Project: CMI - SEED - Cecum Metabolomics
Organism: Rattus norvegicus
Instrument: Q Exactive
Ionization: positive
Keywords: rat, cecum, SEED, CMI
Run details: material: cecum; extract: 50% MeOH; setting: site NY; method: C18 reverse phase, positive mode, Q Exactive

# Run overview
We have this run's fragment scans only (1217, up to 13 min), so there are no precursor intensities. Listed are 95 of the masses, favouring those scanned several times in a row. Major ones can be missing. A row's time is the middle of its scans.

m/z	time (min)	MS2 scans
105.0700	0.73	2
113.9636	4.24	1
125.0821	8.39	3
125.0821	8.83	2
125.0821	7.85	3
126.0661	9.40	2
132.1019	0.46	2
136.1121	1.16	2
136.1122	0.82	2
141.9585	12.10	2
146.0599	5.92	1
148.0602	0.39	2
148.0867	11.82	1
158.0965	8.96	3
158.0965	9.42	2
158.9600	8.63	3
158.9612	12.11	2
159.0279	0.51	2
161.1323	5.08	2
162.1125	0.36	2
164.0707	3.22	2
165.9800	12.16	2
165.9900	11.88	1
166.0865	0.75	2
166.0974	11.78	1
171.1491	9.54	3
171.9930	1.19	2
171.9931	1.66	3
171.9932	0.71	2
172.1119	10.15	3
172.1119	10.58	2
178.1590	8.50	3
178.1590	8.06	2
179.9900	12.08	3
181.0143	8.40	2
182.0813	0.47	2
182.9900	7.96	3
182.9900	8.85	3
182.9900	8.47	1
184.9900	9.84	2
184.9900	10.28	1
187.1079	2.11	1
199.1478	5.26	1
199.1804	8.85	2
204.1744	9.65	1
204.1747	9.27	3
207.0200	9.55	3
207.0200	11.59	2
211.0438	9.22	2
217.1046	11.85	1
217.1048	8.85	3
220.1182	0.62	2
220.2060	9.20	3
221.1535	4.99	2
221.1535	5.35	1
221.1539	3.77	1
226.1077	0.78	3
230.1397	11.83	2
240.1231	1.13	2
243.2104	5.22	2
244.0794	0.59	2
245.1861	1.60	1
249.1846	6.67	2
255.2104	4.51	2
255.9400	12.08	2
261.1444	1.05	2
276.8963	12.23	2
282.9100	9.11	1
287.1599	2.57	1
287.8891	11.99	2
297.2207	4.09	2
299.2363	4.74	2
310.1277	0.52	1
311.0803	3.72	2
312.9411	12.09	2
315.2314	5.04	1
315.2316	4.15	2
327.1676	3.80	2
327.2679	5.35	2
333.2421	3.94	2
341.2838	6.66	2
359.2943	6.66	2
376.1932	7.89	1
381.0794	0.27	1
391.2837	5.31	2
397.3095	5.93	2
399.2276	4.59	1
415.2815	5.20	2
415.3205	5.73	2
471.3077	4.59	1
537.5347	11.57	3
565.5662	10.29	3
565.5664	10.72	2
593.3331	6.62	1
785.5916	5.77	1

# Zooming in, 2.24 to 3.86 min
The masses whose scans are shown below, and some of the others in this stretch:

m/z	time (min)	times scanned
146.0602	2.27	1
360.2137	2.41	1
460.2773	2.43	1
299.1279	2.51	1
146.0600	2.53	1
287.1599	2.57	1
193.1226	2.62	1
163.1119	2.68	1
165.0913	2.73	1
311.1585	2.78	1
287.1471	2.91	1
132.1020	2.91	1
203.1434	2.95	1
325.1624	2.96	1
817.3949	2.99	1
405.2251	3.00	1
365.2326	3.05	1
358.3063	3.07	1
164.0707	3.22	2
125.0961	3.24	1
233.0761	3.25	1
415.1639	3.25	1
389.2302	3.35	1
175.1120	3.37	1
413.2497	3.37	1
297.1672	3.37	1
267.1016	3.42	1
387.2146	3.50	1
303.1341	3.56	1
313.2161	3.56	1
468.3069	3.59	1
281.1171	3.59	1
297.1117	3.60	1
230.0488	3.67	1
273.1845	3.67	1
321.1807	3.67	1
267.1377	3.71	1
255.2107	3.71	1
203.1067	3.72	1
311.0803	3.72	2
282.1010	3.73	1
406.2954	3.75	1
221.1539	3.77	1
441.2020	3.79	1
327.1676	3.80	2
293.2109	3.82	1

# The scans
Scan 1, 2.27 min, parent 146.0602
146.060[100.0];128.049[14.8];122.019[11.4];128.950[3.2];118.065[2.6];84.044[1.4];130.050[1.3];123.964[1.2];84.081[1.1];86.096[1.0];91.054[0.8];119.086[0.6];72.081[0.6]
Ion formula C9H8NO+; adduct and structure open. Class: Quinolines and derivatives.
Annotated peaks: 91.054 C7H7+ loss of C2HNO; 118.065 C8H8N+ loss of CO; 128.049 C9H6N+ loss of H2O; 146.060 precursor

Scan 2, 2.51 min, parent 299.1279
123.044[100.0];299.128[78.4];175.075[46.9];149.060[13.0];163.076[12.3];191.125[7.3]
Tentative composition C18H19O4+.
Annotated peaks: 123.044 C7H7O2+; 149.060 C9H9O2+; 163.076 C10H11O2+; 175.075 C11H11O2+; 299.128 precursor

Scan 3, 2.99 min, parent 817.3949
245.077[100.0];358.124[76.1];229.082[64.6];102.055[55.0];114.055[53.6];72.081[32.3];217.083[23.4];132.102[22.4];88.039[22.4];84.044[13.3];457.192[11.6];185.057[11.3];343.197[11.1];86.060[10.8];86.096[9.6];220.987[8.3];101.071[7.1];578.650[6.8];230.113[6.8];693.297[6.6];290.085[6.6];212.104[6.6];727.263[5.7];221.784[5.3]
Small ions: 132.102 C6H14NO2+, 114.055 C5H8NO2+, 102.055 C4H8NO2+, 101.071 C4H9N2O+, 88.039 C3H6NO2+, 86.096 C5H12N+, 86.060 C4H8NO+, 84.044 C4H6NO+, 72.081 C4H10N+. No confident formula. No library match.

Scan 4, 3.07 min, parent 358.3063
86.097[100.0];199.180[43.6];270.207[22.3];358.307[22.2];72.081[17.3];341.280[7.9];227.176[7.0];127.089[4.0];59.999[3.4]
Likely formula C19H39N3O3 ([M+H]+, ion C19H40N3O3+).
Annotated peaks: 72.081 C4H10N+; 86.097 C5H12N+; 199.180 C11H23N2O+; 227.176 C12H23N2O2+; 270.207 C15H28NO3+ loss of C4H12N2; 341.280 C19H37N2O3+ loss of NH3; 358.307 precursor
Structure candidates for C19H39N3O3 [M+H]+, most likely first: 0.14 NCCCCNCCCNC(=O)CCCCCCCCCCC(=O)O (in silico); 0.86 not listed

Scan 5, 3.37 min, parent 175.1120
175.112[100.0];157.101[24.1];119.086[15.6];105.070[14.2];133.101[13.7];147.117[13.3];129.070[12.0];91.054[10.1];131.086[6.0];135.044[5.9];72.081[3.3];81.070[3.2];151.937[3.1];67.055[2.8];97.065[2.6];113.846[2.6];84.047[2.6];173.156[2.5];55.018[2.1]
Ion formula C12H15O+; adduct and structure open.
Annotated peaks: 55.018 C3H3O+; 67.055 C5H7+; 81.070 C6H9+ loss of C6H6O; 91.054 C7H7+ loss of C5H8O; 97.065 C6H9O+ loss of C6H6; 105.070 C8H9+ loss of C4H6O; 119.086 C9H11+ loss of C3H4O; 129.070 C10H9+ loss of C2H6O; 131.086 C10H11+ loss of C2H4O; 133.101 C10H13+ loss of C2H2O; 147.117 C11H15+ loss of CO; 157.101 C12H13+ loss of H2O; 175.112 precursor

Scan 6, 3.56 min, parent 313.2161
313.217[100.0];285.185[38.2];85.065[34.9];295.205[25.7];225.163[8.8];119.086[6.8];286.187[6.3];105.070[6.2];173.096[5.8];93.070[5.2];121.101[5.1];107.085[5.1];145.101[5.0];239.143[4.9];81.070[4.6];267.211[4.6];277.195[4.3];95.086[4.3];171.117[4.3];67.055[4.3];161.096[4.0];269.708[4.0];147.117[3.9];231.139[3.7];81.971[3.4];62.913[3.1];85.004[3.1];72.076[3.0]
Ion formula C21H29O2+; adduct and structure open. Class: Steroids and steroid derivatives.
Annotated peaks: 67.055 C5H7+; 81.070 C6H9+; 85.065 C5H9O+; 93.070 C7H9+; 95.086 C7H11+; 105.070 C8H9+; 107.085 C8H11+; 119.086 C9H11+; 121.101 C9H13+; 145.101 C11H13+; 147.117 C11H15+; 161.096 C11H13O+; 171.117 C13H15+; 173.096 C12H13O+; 225.163 C17H21+ loss of C4H8O2; 239.143 C17H19O+ loss of C4H10O; 267.211 C20H27+ loss of CH2O2; 277.195 C21H25+ loss of 2 H2O; 285.185 C19H25O2+ loss of C2H4; 295.205 C21H27O+ loss of H2O; 313.217 precursor

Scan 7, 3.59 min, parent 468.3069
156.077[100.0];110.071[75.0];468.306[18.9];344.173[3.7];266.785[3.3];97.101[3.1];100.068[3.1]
Likely formula C24H41N3O6 ([M+H]+, ion C24H42N3O6+). Class: Carboxylic acids and derivatives.
Annotated peaks: 110.071 C5H8N3+; 156.077 C6H10N3O2+; 468.306 precursor

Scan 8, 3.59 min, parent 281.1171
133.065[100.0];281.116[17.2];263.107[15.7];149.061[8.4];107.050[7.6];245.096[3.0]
Ion formula C18H17O3+; adduct and structure open. Class: Furanoid lignans.
Annotated peaks: 107.050 C7H7O+; 133.065 C9H9O+; 149.061 C9H9O2+; 263.107 C18H15O2+ loss of H2O; 281.116 precursor

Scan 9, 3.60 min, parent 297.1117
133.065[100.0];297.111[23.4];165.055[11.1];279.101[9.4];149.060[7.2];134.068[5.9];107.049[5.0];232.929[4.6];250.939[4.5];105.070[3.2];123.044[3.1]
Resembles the [M+H-H2O]+ spectrum of Enterolactone (O=C1OCC(Cc2cccc(O)c2)C1Cc1cccc(O)c1, m/z 281.1172); the precursor differs by +O. 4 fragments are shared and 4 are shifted. Ion formula C18H17O4+. Reads as an extra oxygen (hydroxylated or oxidized form). Treat the relationship as a lead only.
Annotated peaks: 105.070 C8H9+; 107.049 C7H7O+; 123.044 C7H7O2+; 133.065 C9H9O+; 149.060 C9H9O2+; 165.055 C9H9O3+; 279.101 C18H15O3+ loss of H2O; 297.111 precursor

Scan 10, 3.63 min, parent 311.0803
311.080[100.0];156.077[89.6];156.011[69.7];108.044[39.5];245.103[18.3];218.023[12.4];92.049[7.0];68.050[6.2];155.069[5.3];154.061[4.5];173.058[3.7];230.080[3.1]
Sulfadimethoxine, C12H14N4O4S, [M+H]+, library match (level 2). SMILES c1(S(=O)(=O)Nc2cc(OC)nc(OC)n2)ccc(N)cc1 The spectrum does not separate it from Sulfadoxine (COc1ncnc(NS(=O)(=O)c2ccc(N)cc2)c1OC). Class: Benzene and substituted derivatives.
Annotated peaks: 92.049 C6H6N+; 108.044 C6H6NO+; 154.061 C6H8N3O2+; 156.011 C6H6NO2S+; 156.077 C6H10N3O2+; 218.023 C6H8N3O4S+ loss of C6H7N; 245.103 C12H13N4O2+ loss of H2O2S; 311.080 precursor

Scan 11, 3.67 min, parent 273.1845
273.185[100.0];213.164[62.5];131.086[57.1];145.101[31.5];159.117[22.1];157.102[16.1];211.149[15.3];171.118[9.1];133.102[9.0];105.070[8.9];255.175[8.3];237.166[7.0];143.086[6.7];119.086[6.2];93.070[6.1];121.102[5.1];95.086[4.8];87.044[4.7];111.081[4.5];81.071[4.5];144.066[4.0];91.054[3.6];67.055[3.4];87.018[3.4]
Ion formula C18H25O2+; adduct and structure open.
Annotated peaks: 67.055 C5H7+; 81.071 C6H9+; 87.044 C4H7O2+; 91.054 C7H7+; 93.070 C7H9+; 95.086 C7H11+; 105.070 C8H9+; 111.081 C7H11O+; 119.086 C9H11+; 121.102 C9H13+; 131.086 C10H11+; 133.102 C10H13+; 143.086 C11H11+; 145.101 C11H13+; 157.102 C12H13+; 159.117 C12H15+; 171.118 C13H15+; 213.164 C16H21+ loss of C2H4O2; 255.175 C18H23O+ loss of H2O; 273.185 precursor
Structure candidates for C18H24O2 [M+H]+, most likely first: 0.09 CC1(CC(=O)O)CCCC2(C)c3ccccc3CCC12 (in silico); 0.04 COC(=O)C1(C)CCCC2(C)c3ccccc3CCC12; 0.03 Cc1ccc2c(c1)C1(C)CCCC(C)(C(=O)O)C1CC2; 0.84 not listed

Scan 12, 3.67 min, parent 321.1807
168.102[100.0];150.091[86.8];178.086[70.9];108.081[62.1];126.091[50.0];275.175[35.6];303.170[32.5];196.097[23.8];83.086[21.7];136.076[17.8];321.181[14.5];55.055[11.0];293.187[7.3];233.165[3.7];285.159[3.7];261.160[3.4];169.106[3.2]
Likely formula C17H24N2O4 ([M+H]+, ion C17H25N2O4+).
Annotated peaks: 55.055 C4H7+; 83.086 C6H11+; 108.081 C7H10N+; 126.091 C7H12NO+; 136.076 C8H10NO+; 150.091 C9H12NO+; 168.102 C9H14NO2+; 178.086 C10H12NO2+; 196.097 C10H14NO3+; 275.175 C16H23N2O2+ loss of CH2O2; 293.187 C16H25N2O3+ loss of CO; 303.170 C17H23N2O3+ loss of H2O; 321.181 precursor

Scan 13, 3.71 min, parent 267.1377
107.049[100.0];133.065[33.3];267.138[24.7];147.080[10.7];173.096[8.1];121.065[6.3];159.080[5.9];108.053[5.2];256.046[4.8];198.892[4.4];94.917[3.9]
Ion formula C18H19O2+; adduct and structure open.
Annotated peaks: 107.049 C7H7O+; 121.065 C8H9O+; 133.065 C9H9O+; 147.080 C10H11O+; 159.080 C11H11O+; 173.096 C12H13O+ loss of C6H6O; 267.138 precursor

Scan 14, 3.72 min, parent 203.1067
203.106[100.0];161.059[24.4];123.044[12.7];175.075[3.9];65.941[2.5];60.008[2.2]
Ion formula C13H15O2+; adduct and structure open.
Annotated peaks: 123.044 C7H7O2+ loss of C6H8; 161.059 C10H9O2+ loss of C3H6; 175.075 C11H11O2+ loss of C2H4; 203.106 precursor
Structure candidates for C13H16O3 [M+H-H2O]+, most likely first: 0.10 spiro[3,4-dihydrochromene-2,1'-cyclopentane]-4,7-diol, Oc1ccc2c(c1)OC1(CCCC1)CC2O; 0.90 not listed

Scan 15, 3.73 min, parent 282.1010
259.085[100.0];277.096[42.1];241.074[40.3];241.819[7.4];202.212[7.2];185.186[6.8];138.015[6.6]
Likely metal adduct ion.

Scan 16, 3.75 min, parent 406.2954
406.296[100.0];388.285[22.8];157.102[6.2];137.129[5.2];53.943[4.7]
Ion formula C24H40NO4+; adduct and structure open.
Annotated peaks: 157.102 C12H13+; 388.285 C24H38NO3+ loss of H2O; 406.296 precursor

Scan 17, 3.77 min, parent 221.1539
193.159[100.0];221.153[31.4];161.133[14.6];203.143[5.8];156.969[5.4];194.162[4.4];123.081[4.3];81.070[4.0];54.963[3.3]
Tentative composition C14H21O2+.
Annotated peaks: 81.070 C6H9+; 123.081 C8H11O+ loss of C6H10O; 161.133 C12H17+ loss of C2H4O2; 193.159 C13H21O+ loss of CO; 203.143 C14H19O+ loss of H2O; 221.153 precursor

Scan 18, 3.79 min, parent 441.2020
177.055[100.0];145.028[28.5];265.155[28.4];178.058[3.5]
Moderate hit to Diferuloyl putrescine, COc1cc(C=CC(=O)NCCCCNC(=O)C=Cc2ccc(O)c(OC)c2)ccc1O; C24H28N2O6 as [M+H]+. The formula is firmer than the structure. Class: Benzenoids / Phenols.
Annotated peaks: 145.028 C9H5O2+; 177.055 C10H9O3+; 265.155 C14H21N2O3+

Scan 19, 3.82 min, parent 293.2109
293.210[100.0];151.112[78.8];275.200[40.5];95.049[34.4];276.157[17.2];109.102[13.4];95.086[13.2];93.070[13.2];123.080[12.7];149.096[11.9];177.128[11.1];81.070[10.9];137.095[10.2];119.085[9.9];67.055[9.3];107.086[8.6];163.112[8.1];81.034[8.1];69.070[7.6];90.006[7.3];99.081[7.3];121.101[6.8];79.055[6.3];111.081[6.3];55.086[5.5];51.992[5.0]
Ion formula C18H29O3+; adduct and structure open.
Annotated peaks: 67.055 C5H7+; 69.070 C5H9+; 79.055 C6H7+; 81.034 C5H5O+; 81.070 C6H9+; 93.070 C7H9+; 95.049 C6H7O+; 95.086 C7H11+; 99.081 C6H11O+; 107.086 C8H11+; 109.102 C8H13+; 111.081 C7H11O+; 119.085 C9H11+; 121.101 C9H13+; 123.080 C8H11O+; 137.095 C9H13O+; 149.096 C10H13O+; 151.112 C10H15O+; 163.112 C11H15O+; 177.128 C12H17O+; 275.200 C18H27O2+ loss of H2O; 293.210 precursor

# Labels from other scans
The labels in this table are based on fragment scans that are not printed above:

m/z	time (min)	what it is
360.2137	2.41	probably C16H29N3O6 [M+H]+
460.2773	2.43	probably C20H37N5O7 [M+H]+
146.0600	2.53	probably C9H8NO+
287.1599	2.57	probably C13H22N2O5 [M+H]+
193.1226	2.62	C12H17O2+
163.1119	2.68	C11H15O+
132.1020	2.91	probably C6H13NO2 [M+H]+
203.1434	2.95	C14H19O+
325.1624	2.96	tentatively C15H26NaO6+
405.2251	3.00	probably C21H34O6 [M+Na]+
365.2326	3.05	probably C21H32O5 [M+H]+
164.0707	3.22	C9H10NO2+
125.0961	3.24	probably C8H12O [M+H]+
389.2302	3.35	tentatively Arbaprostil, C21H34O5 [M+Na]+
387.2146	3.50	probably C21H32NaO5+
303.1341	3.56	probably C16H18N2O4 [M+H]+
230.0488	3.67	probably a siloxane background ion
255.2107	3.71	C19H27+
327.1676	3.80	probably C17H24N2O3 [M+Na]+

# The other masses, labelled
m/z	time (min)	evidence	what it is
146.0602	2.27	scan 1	C9H8NO+
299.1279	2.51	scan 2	tentatively C18H19O4+
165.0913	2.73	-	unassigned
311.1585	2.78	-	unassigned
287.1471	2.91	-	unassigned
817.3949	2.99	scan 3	unassigned
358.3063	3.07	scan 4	probably C19H39N3O3 [M+H]+
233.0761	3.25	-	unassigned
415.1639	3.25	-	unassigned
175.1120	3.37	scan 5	C12H15O+
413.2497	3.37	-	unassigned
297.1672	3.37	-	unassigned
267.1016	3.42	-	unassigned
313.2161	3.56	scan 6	C21H29O2+
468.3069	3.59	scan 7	probably C24H41N3O6 [M+H]+
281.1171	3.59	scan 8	C18H17O3+
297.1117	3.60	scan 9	C18H17O4+
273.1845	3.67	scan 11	C18H25O2+
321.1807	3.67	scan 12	probably C17H24N2O4 [M+H]+
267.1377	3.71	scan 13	C18H19O2+
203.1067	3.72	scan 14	C13H15O2+
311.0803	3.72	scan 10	putatively Sulfadimethoxine or an isomer, C12H14N4O4S [M+H]+, often an added standard
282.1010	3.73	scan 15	probably a metal adduct ion
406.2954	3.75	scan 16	C24H40NO4+
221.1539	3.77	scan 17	tentatively C14H21O2+
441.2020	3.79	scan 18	tentatively Diferuloyl putrescine or an isomer, C24H28N2O6 [M+H]+
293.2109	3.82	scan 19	C18H29O3+